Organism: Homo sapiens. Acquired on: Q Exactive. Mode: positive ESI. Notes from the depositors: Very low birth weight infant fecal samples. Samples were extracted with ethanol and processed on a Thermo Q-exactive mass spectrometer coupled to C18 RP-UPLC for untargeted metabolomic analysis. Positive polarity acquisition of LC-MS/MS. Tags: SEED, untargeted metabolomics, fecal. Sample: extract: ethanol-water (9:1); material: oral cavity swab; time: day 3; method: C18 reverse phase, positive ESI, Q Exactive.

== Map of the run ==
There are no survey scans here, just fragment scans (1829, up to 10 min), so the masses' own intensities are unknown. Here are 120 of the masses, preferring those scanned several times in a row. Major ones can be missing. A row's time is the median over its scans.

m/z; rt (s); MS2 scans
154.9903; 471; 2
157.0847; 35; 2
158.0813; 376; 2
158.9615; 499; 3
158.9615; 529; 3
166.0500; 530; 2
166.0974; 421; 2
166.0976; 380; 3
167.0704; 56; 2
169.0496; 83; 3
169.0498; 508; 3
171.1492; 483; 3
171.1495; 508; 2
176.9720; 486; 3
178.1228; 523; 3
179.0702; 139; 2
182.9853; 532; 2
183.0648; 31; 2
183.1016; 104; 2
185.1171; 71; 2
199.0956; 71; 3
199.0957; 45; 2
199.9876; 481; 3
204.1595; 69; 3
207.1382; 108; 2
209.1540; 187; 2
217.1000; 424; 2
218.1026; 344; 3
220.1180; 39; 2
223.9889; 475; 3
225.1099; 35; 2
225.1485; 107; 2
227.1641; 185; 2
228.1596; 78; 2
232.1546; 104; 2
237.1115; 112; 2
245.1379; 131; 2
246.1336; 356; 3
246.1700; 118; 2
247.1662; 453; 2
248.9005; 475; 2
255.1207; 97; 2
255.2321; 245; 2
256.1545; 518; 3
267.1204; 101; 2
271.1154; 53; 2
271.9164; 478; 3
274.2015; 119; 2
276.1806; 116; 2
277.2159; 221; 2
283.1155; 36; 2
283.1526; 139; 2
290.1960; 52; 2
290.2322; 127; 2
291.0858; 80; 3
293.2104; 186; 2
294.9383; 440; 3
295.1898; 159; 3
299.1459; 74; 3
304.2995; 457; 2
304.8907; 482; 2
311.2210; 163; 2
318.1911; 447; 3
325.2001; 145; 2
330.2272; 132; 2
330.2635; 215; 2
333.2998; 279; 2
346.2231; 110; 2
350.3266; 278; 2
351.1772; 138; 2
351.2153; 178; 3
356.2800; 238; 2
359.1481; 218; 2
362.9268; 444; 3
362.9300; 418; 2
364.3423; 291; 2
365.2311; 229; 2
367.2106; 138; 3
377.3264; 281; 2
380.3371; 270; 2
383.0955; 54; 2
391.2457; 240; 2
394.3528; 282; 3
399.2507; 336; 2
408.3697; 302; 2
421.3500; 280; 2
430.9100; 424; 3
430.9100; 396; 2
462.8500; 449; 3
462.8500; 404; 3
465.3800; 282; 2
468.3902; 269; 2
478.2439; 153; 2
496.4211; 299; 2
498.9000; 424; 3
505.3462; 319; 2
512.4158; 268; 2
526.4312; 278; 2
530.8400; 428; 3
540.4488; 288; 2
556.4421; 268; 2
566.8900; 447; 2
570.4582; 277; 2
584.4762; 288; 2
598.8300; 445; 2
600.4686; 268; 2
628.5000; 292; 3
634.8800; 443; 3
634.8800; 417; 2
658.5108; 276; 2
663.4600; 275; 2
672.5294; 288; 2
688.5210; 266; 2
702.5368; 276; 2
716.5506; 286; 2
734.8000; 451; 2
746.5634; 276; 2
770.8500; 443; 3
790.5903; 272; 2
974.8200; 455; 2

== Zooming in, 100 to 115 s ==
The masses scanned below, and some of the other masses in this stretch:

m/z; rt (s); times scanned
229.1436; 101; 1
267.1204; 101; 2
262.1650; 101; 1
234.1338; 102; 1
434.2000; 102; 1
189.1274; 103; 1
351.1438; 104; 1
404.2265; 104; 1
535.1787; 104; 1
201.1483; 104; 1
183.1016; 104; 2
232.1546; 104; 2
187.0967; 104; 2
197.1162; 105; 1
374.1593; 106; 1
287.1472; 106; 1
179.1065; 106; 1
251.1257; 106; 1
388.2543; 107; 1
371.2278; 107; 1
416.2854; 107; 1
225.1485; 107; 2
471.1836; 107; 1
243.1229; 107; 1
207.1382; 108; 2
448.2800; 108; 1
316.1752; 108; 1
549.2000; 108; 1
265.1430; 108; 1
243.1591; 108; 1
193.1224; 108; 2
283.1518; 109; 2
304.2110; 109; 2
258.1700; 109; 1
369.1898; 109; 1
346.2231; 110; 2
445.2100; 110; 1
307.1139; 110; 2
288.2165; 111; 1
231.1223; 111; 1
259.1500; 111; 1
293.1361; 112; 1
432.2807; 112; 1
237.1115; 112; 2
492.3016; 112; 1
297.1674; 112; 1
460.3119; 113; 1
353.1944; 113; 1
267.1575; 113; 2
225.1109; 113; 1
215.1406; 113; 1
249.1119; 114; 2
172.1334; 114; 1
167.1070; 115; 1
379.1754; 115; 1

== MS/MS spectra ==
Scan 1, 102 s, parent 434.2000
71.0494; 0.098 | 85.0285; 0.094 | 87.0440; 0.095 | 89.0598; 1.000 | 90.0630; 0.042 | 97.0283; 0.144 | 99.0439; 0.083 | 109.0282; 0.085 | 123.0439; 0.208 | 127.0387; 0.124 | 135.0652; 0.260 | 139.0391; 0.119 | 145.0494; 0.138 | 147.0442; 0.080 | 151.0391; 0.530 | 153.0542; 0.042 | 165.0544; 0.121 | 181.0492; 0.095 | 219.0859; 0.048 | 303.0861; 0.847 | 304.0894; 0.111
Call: Likely formula C19H28O10 ([M+NH4]+, ion C19H32NO10+).
Peak assignments:
71.0494: C4H7O+
85.0285: C4H5O2+
87.0440: C4H7O2+
89.0598: C4H9O2+
97.0283: C5H5O2+
99.0439: C5H7O2+
109.0282: C6H5O2+
123.0439: C7H7O2+
127.0387: C6H7O3+
135.0652: C5H11O4+
139.0391: C7H7O3+
145.0494: C6H9O4+
147.0442: C9H7O2+
151.0391: C8H7O3+
153.0542: C8H9O3+
165.0544: C9H9O3+
181.0492: C9H9O4+
219.0859: C9H15O6+
303.0861: C16H15O6+

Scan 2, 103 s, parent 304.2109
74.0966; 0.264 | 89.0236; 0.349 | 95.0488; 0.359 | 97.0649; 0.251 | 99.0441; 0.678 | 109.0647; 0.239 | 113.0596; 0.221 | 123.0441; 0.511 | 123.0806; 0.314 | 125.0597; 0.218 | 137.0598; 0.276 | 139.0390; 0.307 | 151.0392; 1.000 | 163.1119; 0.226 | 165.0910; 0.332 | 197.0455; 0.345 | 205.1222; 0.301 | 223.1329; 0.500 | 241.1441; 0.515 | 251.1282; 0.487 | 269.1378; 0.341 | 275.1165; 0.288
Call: Fragments with one fitting formula: 113.0596 C6H9O2+, 99.0441 C5H7O2+, 97.0649 C6H9O+, 89.0236 C3H5O3+, 74.0966 C4H12N+.

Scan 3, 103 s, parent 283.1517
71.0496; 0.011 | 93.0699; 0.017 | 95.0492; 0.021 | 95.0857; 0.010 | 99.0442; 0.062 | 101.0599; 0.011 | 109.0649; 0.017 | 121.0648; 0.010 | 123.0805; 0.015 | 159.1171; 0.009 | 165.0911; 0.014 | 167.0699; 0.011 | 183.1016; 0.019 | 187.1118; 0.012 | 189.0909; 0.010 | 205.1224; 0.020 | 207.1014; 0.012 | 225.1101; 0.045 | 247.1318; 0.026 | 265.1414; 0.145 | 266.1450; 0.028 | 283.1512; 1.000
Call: Tentative composition C13H24NaO5+. The call may need more than this one scan.
Peak assignments:
71.0496: C4H7O+
93.0699: C7H9+
95.0492: C6H7O+
95.0857: C7H11+
99.0442: C5H7O2+
101.0599: C5H9O2+
109.0649: C7H9O+
121.0648: C8H9O+
123.0805: C8H11O+
159.1171: C12H15+
165.0911: C10H13O2+
183.1016: C10H15O3+
187.1118: C13H15O+
205.1224: C13H17O2+
225.1101: C10H18NaO4+ (loss of C3H6O)
265.1414: C13H22NaO4+ (loss of H2O)
283.1512: C13H24NaO5+ precursor

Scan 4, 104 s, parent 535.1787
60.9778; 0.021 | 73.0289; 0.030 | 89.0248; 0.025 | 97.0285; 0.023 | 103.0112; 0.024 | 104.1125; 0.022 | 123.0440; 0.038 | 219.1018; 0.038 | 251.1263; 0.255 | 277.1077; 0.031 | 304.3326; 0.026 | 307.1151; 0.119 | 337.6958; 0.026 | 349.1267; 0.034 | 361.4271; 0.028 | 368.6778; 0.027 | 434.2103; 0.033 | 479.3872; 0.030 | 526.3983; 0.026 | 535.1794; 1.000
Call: Tentative composition C24H32NaO12+.
Peak assignments:
73.0289: C3H5O2+
97.0285: C5H5O2+
123.0440: C7H7O2+
219.1018: C13H15O3+
251.1263: C12H20NaO4+
277.1077: C15H17O5+
307.1151: C14H20NaO6+
349.1267: C16H22NaO7+
535.1794: C24H32NaO12+ precursor

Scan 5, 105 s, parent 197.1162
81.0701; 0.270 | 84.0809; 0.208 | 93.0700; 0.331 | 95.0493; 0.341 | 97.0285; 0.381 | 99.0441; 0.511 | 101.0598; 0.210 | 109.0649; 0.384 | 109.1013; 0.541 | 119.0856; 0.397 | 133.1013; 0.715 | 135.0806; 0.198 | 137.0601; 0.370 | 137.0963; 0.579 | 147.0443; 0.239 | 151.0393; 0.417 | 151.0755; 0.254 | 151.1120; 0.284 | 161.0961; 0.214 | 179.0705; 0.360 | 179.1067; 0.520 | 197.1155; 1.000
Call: Neutral losses: H2O to 179.1067, C2H6O to 151.0755, C2H4O2 to 137.0963, CH2O2 + H2O to 133.1013. Fragments with one fitting formula: 151.1120 C10H15O+, 137.0963 C9H13O+, 135.0806 C9H11O+, 133.1013 C10H13+, 119.0856 C9H11+, 109.1013 C8H13+, 109.0649 C7H9O+, 101.0598 C5H9O2+, 99.0441 C5H7O2+, 97.0285 C5H5O2+, 95.0493 C6H7O+, 93.0700 C7H9+, 81.0701 C6H9+.

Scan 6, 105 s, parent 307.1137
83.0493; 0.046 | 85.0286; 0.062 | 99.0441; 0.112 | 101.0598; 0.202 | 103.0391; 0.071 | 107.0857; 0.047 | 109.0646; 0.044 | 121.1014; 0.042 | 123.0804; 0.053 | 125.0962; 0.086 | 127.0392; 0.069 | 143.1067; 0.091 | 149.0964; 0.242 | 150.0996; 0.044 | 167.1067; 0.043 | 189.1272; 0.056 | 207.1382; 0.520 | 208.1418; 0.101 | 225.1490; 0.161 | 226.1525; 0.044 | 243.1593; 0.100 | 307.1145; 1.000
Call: Fragments with one fitting formula: 149.0964 C10H13O+, 143.1067 C8H15O2+, 127.0392 C6H7O3+, 125.0962 C8H13O+, 123.0804 C8H11O+, 121.1014 C9H13+, 107.0857 C8H11+, 103.0391 C4H7O3+, 101.0598 C5H9O2+, 99.0441 C5H7O2+, 85.0286 C4H5O2+, 83.0493 C5H7O+.

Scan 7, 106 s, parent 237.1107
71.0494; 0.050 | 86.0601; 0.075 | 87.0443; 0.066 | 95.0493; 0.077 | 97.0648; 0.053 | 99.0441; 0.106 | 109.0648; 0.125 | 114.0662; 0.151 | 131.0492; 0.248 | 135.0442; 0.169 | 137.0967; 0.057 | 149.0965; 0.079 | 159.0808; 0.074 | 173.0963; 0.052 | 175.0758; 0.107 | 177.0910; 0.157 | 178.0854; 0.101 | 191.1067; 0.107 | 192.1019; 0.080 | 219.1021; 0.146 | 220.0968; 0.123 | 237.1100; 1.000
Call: Likely formula C11H18O4 ([M+Na]+, ion C11H18NaO4+). This ion alone may not settle the call.
Peak assignments:
71.0494: C4H7O+
87.0443: C4H7O2+
95.0493: C6H7O+
97.0648: C6H9O+
99.0441: C5H7O2+
109.0648: C7H9O+
131.0492: C9H7O+
135.0442: C8H7O2+
137.0967: C9H13O+
149.0965: C10H13O+
159.0808: C11H11O+
177.0910: C11H13O2+
237.1100: C11H18NaO4+ precursor

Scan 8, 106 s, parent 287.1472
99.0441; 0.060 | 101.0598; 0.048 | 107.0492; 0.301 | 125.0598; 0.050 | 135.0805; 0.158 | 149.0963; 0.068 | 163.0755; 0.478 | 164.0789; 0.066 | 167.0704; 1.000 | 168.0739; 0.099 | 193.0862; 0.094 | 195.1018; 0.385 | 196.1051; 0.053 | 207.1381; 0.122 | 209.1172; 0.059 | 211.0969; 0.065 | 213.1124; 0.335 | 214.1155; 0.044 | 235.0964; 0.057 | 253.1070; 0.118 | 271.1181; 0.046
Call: Likely formula C14H22O6 ([M+H]+, ion C14H23O6+).
Peak assignments:
99.0441: C5H7O2+
101.0598: C5H9O2+
107.0492: C7H7O+
125.0598: C7H9O2+
135.0805: C9H11O+
149.0963: C10H13O+
167.0704: C9H11O3+
193.0862: C11H13O3+
195.1018: C11H15O3+ (loss of C3H8O3)
207.1381: C13H19O2+ (loss of CH4O4)
209.1172: C12H17O3+ (loss of C2H6O3)
211.0969: C11H15O4+ (loss of C3H8O2)
213.1124: C11H17O4+ (loss of C3H6O2)
235.0964: C13H15O4+
253.1070: C13H17O5+
271.1181: C13H19O6+ (loss of CH4)
Chance of each structure for C14H22O6 [M+H]+:
COc1cc(CCCO)cc(OC)c1OC(CO)CO, p=14%
other, p=86%

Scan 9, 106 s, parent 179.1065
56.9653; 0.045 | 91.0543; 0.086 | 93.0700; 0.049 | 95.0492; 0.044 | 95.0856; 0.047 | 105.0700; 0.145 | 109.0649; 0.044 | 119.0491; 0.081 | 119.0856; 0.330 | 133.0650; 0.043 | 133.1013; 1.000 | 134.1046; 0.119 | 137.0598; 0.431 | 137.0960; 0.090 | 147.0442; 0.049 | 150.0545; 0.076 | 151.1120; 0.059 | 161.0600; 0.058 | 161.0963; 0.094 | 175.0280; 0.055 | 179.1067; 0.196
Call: Likely formula C11H14O2 ([M+H]+, ion C11H15O2+).
Peak assignments:
91.0543: C7H7+ (loss of C4H8O2)
93.0700: C7H9+ (loss of C4H6O2)
95.0492: C6H7O+ (loss of C5H8O)
95.0856: C7H11+ (loss of C4H4O2)
105.0700: C8H9+ (loss of C3H6O2)
109.0649: C7H9O+ (loss of C4H6O)
119.0491: C8H7O+ (loss of C3H8O)
119.0856: C9H11+ (loss of C2H4O2)
133.0650: C9H9O+ (loss of C2H6O)
133.1013: C10H13+ (loss of CH2O2)
137.0598: C8H9O2+ (loss of C3H6)
137.0960: C9H13O+ (loss of C2H2O)
151.1120: C10H15O+ (loss of CO)
161.0963: C11H13O+ (loss of H2O)
179.1067: C11H15O2+ precursor
Chance of each structure:
Loliolide, CC1(C)CC(O)CC2(C)OC(=O)C=C12 as [M+H-H2O]+, p=19%
4a,7-dimethyl-6,8a-dihydro-5H-chromen-2-one, CC1=CC2OC(=O)C=CC2(C)CC1 as [M+H]+, p=4%
other, p=77%

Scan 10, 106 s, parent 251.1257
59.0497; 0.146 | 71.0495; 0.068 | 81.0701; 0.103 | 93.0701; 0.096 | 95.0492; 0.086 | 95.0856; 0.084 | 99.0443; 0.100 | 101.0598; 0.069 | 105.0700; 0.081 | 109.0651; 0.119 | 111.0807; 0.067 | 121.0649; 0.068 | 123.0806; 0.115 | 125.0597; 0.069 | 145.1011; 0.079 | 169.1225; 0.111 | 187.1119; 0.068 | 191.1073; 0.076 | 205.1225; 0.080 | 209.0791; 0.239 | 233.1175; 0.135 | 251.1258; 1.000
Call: Tentative composition C12H20NaO4+. A better scan would help confirm this.
Peak assignments:
59.0497: C3H7O+
71.0495: C4H7O+
81.0701: C6H9+
93.0701: C7H9+
95.0492: C6H7O+
95.0856: C7H11+
99.0443: C5H7O2+
101.0598: C5H9O2+
105.0700: C8H9+
109.0651: C7H9O+
111.0807: C7H11O+
121.0649: C8H9O+
123.0806: C8H11O+
125.0597: C7H9O2+
145.1011: C11H13+
169.1225: C10H17O2+ (loss of C2H3NaO2)
191.1073: C12H15O2+
209.0791: C9H14NaO4+ (loss of C3H6)
251.1258: C12H20NaO4+ precursor

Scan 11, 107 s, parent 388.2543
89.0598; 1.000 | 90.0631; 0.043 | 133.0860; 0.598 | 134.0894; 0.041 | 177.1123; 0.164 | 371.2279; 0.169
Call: Likely Octaethylene glycol, OCCOCCOCCOCCOCCOCCOCCOCCO (C16H34O9, [M+NH4]+). Likely class: Organooxygen compounds.
Peak assignments:
89.0598: C4H9O2+
133.0860: C6H13O3+
177.1123: C8H17O4+
371.2279: C16H35O9+ (loss of NH3)
Chance of each structure for C16H34O9 [M+NH4]+:
Octaethylene glycol, OCCOCCOCCOCCOCCOCCOCCOCCO, p=90%
other, p=10%

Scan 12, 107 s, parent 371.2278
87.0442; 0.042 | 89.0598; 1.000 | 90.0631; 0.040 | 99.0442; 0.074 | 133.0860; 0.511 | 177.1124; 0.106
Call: Appears at about the same time as scan 11, and the two masses fit one molecule, C16H34O9, as [M+NH4]+ there and [M+H]+ here. [M+H]+ of C16H34O9: Octaethylene glycol, OCCOCCOCCOCCOCCOCCOCCOCCO. Likely class: Organooxygen compounds.
Peak assignments:
87.0442: C4H7O2+
89.0598: C4H9O2+
99.0442: C5H7O2+
133.0860: C6H13O3+
177.1124: C8H17O4+
Chance of each structure for C16H34O9 [M+H]+:
Octaethylene glycol, OCCOCCOCCOCCOCCOCCOCCOCCO, p=92%
other, p=8%

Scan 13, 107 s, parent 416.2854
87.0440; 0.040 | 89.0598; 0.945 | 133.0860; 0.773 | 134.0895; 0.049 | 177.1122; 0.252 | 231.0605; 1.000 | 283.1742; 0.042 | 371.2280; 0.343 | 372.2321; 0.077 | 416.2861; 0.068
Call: Likely formula C18H38O9 ([M+NH4]+, ion C18H42NO9+).
Peak assignments:
87.0440: C4H7O2+
89.0598: C4H9O2+
133.0860: C6H13O3+
177.1122: C8H17O4+
283.1742: C12H27O7+
371.2280: C16H35O9+ (loss of C2H7N)
416.2861: C18H42NO9+ precursor
Chance of each structure for C18H38O9 [M+NH4]+:
3,6,9,12,15,18,21,24-octaoxahexacosan-1-ol, CCOCCOCCOCCOCCOCCOCCOCCOCCO, p=41%
other, p=59%

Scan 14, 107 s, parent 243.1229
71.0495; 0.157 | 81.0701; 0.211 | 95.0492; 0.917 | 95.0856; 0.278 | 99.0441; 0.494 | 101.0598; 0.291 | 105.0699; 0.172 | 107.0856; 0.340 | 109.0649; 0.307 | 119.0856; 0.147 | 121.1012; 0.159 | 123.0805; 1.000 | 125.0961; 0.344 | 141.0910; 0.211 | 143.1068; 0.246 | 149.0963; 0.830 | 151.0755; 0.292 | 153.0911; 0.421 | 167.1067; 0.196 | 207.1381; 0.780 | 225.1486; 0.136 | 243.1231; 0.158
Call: Likely formula C12H18O5 ([M+H]+, ion C12H19O5+).
Peak assignments:
71.0495: C4H7O+
81.0701: C6H9+
95.0492: C6H7O+
95.0856: C7H11+
99.0441: C5H7O2+
101.0598: C5H9O2+
105.0699: C8H9+
107.0856: C8H11+
109.0649: C7H9O+
119.0856: C9H11+
121.1012: C9H13+
123.0805: C8H11O+
125.0961: C8H13O+
141.0910: C8H13O2+
143.1068: C8H15O2+
149.0963: C10H13O+ (loss of C2H6O4)
151.0755: C9H11O2+ (loss of C3H8O3)
153.0911: C9H13O2+ (loss of C3H6O3)
167.1067: C10H15O2+ (loss of C2H4O3)
243.1231: C12H19O5+ precursor

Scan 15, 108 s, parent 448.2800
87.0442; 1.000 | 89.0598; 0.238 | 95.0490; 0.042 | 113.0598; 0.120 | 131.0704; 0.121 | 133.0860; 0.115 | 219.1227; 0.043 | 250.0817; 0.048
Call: Fragments with one fitting formula: 133.0860 C6H13O3+, 131.0704 C6H11O3+, 113.0598 C6H9O2+, 89.0598 C4H9O2+, 87.0442 C4H7O2+. Possible markers: 89.0598 (polyethylene glycol unit). Ranked ion formulas (unconfirmed): C24H38N3O5+, score 0.35.

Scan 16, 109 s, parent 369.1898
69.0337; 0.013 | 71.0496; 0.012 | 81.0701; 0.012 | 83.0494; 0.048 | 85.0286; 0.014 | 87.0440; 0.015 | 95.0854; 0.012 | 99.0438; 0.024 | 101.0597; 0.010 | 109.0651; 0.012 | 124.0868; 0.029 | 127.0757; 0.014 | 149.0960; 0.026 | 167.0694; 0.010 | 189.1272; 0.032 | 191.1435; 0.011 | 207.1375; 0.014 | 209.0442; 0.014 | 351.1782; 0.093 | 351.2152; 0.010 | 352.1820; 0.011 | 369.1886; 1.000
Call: Neutral losses: H2O to 351.1782, C6H10O5 to 207.1375, C6H12O6 to 189.1272. Fragments with one fitting formula: 149.0960 C10H13O+, 127.0757 C7H11O2+, 124.0868 C6H10N3+, 109.0651 C7H9O+, 101.0597 C5H9O2+, 95.0854 C7H11+, 87.0440 C4H7O2+, 85.0286 C4H5O2+, 83.0494 C5H7O+, 81.0701 C6H9+, 71.0496 C4H7O+, 69.0337 C4H5O+. Ranked ion formulas (unconfirmed): C13H30N4O6P+, score 0.48; C17H30NaO7+, score 0.33; C18H26N4NaO3+, score 0.11.

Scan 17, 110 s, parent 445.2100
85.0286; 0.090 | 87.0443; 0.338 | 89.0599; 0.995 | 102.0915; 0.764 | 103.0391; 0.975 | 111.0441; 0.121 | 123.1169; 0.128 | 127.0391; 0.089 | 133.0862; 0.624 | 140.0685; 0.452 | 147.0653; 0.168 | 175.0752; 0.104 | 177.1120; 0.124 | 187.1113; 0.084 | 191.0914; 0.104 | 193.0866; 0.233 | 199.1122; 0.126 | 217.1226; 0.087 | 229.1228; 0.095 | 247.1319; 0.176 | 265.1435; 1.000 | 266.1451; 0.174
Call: Tentatively dihydrophaseic acid 4-O-glucoside, CC(C=CC1(O)C2(C)COC1(C)CC(OC1OC(CO)C(O)C(O)C1O)C2)=CC(=O)O or a related isomer (C21H32O10, [M+H]+).
Peak assignments:
85.0286: C4H5O2+
87.0443: C4H7O2+
89.0599: C4H9O2+
103.0391: C4H7O3+
111.0441: C6H7O2+
123.1169: C9H15+
127.0391: C6H7O3+
133.0862: C6H13O3+
147.0653: C6H11O4+
175.0752: C11H11O2+
177.1120: C8H17O4+
187.1113: C13H15O+
191.0914: C8H15O5+
193.0866: C11H13O3+
199.1122: C14H15O+
217.1226: C14H17O2+
229.1228: C15H17O2+
247.1319: C15H19O3+
265.1435: C15H21O4+
Chance of each structure for C21H32O10 [M+H]+:
dihydrophaseic acid 4-O-glucoside, CC(C=CC1(O)C2(C)COC1(C)CC(OC1OC(CO)C(O)C(O)C1O)C2)=CC(=O)O, p=27%
other, p=73%

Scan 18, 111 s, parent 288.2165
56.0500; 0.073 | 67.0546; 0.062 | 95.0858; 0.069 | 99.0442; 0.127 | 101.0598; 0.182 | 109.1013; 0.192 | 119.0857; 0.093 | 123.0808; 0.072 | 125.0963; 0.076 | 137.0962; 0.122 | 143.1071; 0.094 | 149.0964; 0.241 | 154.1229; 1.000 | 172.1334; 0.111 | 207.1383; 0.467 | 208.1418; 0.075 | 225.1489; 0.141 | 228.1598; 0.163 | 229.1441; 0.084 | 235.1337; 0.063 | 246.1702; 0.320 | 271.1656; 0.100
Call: Tentative composition C15H30NO4+.
Peak assignments:
67.0546: C5H7+
95.0858: C7H11+
99.0442: C5H7O2+
101.0598: C5H9O2+
109.1013: C8H13+
119.0857: C9H11+
123.0808: C8H11O+
125.0963: C8H13O+
137.0962: C9H13O+
143.1071: C8H15O2+
149.0964: C10H13O+
154.1229: C9H16NO+
172.1334: C9H18NO2+
207.1383: C13H19O2+
225.1489: C13H21O3+
228.1598: C12H22NO3+ (loss of C3H8O)
229.1441: C12H21O4+ (loss of C3H9N)
246.1702: C12H24NO4+ (loss of C3H6)

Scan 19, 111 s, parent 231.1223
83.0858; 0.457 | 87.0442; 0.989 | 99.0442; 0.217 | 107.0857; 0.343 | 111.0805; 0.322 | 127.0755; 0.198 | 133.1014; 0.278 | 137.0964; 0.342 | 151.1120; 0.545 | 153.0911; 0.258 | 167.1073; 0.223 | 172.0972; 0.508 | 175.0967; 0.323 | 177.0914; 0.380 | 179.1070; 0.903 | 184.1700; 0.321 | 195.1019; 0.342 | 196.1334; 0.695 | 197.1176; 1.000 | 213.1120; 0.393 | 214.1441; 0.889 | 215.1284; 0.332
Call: Likely formula C11H18O5 ([M+H]+, ion C11H19O5+). A better scan would help confirm this.
Peak assignments:
83.0858: C6H11+
87.0442: C4H7O2+
99.0442: C5H7O2+
107.0857: C8H11+
111.0805: C7H11O+
127.0755: C7H11O2+
133.1014: C10H13+
137.0964: C9H13O+ (loss of C2H6O4)
151.1120: C10H15O+ (loss of CH4O4)
153.0911: C9H13O2+ (loss of C2H6O3)
167.1073: C10H15O2+ (loss of CH2O2 + H2O)
175.0967: C8H15O4+ (loss of C3H4O)
177.0914: C11H13O2+ (loss of 3 H2O)
195.1019: C11H15O3+ (loss of 2 H2O)
213.1120: C11H17O4+ (loss of H2O)
Chance of each structure for C11H18O5 [M+H]+:
8-(oxiran-2-ylmethoxy)-8-oxooctanoic acid, O=C(O)CCCCCCC(=O)OCC1CO1, p=9%
other, p=91%

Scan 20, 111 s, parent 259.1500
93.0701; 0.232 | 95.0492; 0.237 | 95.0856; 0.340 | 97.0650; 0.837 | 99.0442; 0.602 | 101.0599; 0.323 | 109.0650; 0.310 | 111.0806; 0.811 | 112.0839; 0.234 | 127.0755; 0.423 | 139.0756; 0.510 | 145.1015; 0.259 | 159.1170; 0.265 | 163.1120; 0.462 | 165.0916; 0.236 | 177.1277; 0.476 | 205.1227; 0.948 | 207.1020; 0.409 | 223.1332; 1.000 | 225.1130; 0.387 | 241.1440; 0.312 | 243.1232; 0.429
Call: Fragments with one fitting formula: 159.1170 C12H15+, 145.1015 C11H13+, 95.0856 C7H11+, 93.0701 C7H9+.

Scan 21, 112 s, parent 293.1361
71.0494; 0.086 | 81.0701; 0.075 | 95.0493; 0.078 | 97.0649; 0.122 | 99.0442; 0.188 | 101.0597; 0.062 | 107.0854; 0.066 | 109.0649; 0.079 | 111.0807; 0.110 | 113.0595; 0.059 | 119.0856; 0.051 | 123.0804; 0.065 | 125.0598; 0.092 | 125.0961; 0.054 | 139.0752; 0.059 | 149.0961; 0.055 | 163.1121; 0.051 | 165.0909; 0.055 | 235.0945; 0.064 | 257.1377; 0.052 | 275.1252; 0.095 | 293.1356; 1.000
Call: Tentative composition C14H22NaO5+.
Peak assignments:
71.0494: C4H7O+
81.0701: C6H9+
95.0493: C6H7O+
97.0649: C6H9O+
99.0442: C5H7O2+
101.0597: C5H9O2+
107.0854: C8H11+
109.0649: C7H9O+
111.0807: C7H11O+
113.0595: C6H9O2+
119.0856: C9H11+
123.0804: C8H11O+
125.0598: C7H9O2+
125.0961: C8H13O+
139.0752: C8H11O2+
149.0961: C10H13O+
163.1121: C11H15O+
165.0909: C10H13O2+
235.0945: C11H16NaO4+ (loss of C3H6O)
257.1377: C13H21O5+ (loss of CHNa)
275.1252: C14H20NaO4+ (loss of H2O)
293.1356: C14H22NaO5+ precursor

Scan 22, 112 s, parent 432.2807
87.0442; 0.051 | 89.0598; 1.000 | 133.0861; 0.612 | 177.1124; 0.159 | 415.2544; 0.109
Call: Likely Nonaethylene glycol, OCCOCCOCCOCCOCCOCCOCCOCCOCCO (C18H38O10, [M+NH4]+).
Peak assignments:
87.0442: C4H7O2+
89.0598: C4H9O2+
133.0861: C6H13O3+
177.1124: C8H17O4+
415.2544: C18H39O10+ (loss of NH3)
Chance of each structure for C18H38O10 [M+NH4]+:
Nonaethylene glycol, OCCOCCOCCOCCOCCOCCOCCOCCOCCO, p=88%
other, p=12%

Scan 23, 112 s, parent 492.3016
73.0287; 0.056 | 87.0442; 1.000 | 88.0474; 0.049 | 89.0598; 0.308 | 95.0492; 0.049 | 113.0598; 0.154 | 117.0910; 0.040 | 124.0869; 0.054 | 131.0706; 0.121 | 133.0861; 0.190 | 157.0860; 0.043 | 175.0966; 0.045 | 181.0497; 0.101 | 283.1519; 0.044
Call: Tentatively OCCOCCOCCOCCOCCOOCCOCCOCCOCCOCCO or a related isomer (C20H42O12, [M+NH4]+).
Peak assignments:
73.0287: C3H5O2+
87.0442: C4H7O2+
89.0598: C4H9O2+
95.0492: C6H7O+
113.0598: C6H9O2+
117.0910: C6H13O2+
131.0706: C6H11O3+
133.0861: C6H13O3+
157.0860: C8H13O3+
175.0966: C8H15O4+
181.0497: C9H9O4+
Chance of each structure for C20H42O12 [M+NH4]+:
OCCOCCOCCOCCOCCOOCCOCCOCCOCCOCCO, p=19%
other, p=81%

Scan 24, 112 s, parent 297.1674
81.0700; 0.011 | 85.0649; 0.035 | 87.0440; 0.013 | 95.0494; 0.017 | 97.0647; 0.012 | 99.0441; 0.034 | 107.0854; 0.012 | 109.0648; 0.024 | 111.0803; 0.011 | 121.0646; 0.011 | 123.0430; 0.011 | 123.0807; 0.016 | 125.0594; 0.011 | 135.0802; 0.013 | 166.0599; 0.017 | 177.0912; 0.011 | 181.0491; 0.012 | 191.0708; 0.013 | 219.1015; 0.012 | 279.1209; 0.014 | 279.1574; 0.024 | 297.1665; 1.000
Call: Likely formula C14H26O5 ([M+Na]+, ion C14H26NaO5+). A better scan would help confirm this.
Peak assignments:
81.0700: C6H9+
85.0649: C5H9O+
87.0440: C4H7O2+
95.0494: C6H7O+
97.0647: C6H9O+
99.0441: C5H7O2+
107.0854: C8H11+
109.0648: C7H9O+
111.0803: C7H11O+
121.0646: C8H9O+
123.0807: C8H11O+
125.0594: C7H9O2+
135.0802: C9H11O+
177.0912: C11H13O2+
279.1574: C14H24NaO4+ (loss of H2O)
297.1665: C14H26NaO5+ precursor

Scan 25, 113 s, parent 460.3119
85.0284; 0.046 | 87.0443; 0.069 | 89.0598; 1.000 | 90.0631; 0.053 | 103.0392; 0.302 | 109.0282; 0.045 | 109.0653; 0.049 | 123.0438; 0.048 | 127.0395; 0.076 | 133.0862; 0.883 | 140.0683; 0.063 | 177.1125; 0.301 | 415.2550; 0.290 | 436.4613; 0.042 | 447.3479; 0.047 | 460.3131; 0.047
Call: Tentatively PEG-10EO, CCOCCOCCOCCOCCOCCOCCOCCOCCOCCO (C20H42O10, [M+NH4]+). Likely class: Organooxygen compounds.
Peak assignments:
85.0284: C4H5O2+
87.0443: C4H7O2+
89.0598: C4H9O2+
103.0392: C4H7O3+
109.0282: C6H5O2+
109.0653: C7H9O+
123.0438: C7H7O2+
127.0395: C6H7O3+
133.0862: C6H13O3+
177.1125: C8H17O4+
415.2550: C18H39O10+ (loss of C2H7N)
460.3131: C20H46NO10+ precursor
Chance of each structure for C20H42O10 [M+NH4]+:
PEG-10EO, CCOCCOCCOCCOCCOCCOCCOCCOCCOCCO, p=52%
other, p=48%

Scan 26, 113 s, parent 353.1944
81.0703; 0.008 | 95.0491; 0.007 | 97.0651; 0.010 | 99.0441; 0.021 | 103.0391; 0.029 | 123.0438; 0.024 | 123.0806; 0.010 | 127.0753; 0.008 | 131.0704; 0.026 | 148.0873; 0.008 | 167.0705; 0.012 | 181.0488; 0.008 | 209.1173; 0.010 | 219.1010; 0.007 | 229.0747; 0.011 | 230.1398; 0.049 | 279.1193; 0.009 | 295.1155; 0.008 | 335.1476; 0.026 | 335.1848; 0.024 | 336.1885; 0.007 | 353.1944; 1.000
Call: Tentative composition C17H30NaO6+. A better scan would help confirm this.
Peak assignments:
81.0703: C6H9+
95.0491: C6H7O+
97.0651: C6H9O+
99.0441: C5H7O2+
103.0391: C4H7O3+
123.0438: C7H7O2+
123.0806: C8H11O+
127.0753: C7H11O2+
131.0704: C6H11O3+
167.0705: C9H11O3+
181.0488: C9H9O4+
209.1173: C12H17O3+
279.1193: C13H20NaO5+ (loss of C4H10O)
295.1155: C13H20NaO6+ (loss of C4H10)
353.1944: C17H30NaO6+ precursor

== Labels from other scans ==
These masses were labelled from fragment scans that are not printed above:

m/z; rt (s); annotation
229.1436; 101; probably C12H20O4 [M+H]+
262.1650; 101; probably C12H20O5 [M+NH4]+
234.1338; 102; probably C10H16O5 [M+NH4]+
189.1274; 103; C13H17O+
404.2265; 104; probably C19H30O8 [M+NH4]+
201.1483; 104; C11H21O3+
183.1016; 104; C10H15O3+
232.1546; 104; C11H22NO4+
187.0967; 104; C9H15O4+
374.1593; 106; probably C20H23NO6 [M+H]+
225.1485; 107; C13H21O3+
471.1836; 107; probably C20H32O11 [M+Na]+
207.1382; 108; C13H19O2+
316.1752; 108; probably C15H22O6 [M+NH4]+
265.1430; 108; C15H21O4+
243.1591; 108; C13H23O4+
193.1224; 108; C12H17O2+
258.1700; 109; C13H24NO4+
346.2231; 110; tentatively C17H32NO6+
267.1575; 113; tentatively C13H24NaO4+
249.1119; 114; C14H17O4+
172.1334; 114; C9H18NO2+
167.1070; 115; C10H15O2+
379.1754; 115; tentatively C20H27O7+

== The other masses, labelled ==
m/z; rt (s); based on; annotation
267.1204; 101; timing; probably [M+Na]+ of the molecule that gives 262.1650 (C12H20O5)
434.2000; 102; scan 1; probably C19H28O10 [M+NH4]+
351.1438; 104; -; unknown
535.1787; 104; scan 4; tentatively C24H32NaO12+
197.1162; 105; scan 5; unknown
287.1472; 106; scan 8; probably C14H22O6 [M+H]+
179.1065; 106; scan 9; probably C11H14O2 [M+H]+
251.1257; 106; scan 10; tentatively C12H20NaO4+
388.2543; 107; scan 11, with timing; probably [M+NH4]+ of the molecule that gives 371.2278 (Octaethylene glycol), usually a lab contaminant
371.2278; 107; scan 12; Octaethylene glycol, C16H34O9 [M+H]+, usually a lab contaminant
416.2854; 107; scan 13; probably C18H38O9 [M+NH4]+
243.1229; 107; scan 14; probably C12H18O5 [M+H]+
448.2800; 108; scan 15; unknown
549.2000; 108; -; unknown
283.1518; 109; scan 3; tentatively C13H24NaO5+
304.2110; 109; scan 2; unknown
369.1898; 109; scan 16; unknown
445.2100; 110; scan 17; tentatively dihydrophaseic acid 4-O-glucoside or an isomer, C21H32O10 [M+H]+
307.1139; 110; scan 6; unknown
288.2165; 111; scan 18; tentatively C15H30NO4+
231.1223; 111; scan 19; probably C11H18O5 [M+H]+
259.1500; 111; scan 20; unknown
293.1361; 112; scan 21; tentatively C14H22NaO5+
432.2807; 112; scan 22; likely Nonaethylene glycol, C18H38O10 [M+NH4]+, usually a lab contaminant
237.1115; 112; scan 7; probably C11H18O4 [M+Na]+
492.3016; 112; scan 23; tentatively OCCOCCOCCOCCOCCOOCCOCCOCCOCCOCCO or an isomer, C20H42O12 [M+NH4]+, usually a lab contaminant
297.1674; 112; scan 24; probably C14H26O5 [M+Na]+
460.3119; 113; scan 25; tentatively PEG-10EO, C20H42O10 [M+NH4]+, usually a lab contaminant
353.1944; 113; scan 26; tentatively C17H30NaO6+
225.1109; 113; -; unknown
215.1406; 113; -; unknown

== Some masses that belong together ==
- At 101 s, 2 masses probably come from one molecule, C12H20O5: 262.1650 [M+NH4]+ and 267.1204 [M+Na]+.
- At 107 s, 2 masses probably come from one molecule, Octaethylene glycol (C16H34O9), usually a lab contaminant: 371.2278 [M+H]+ and 388.2543 [M+NH4]+.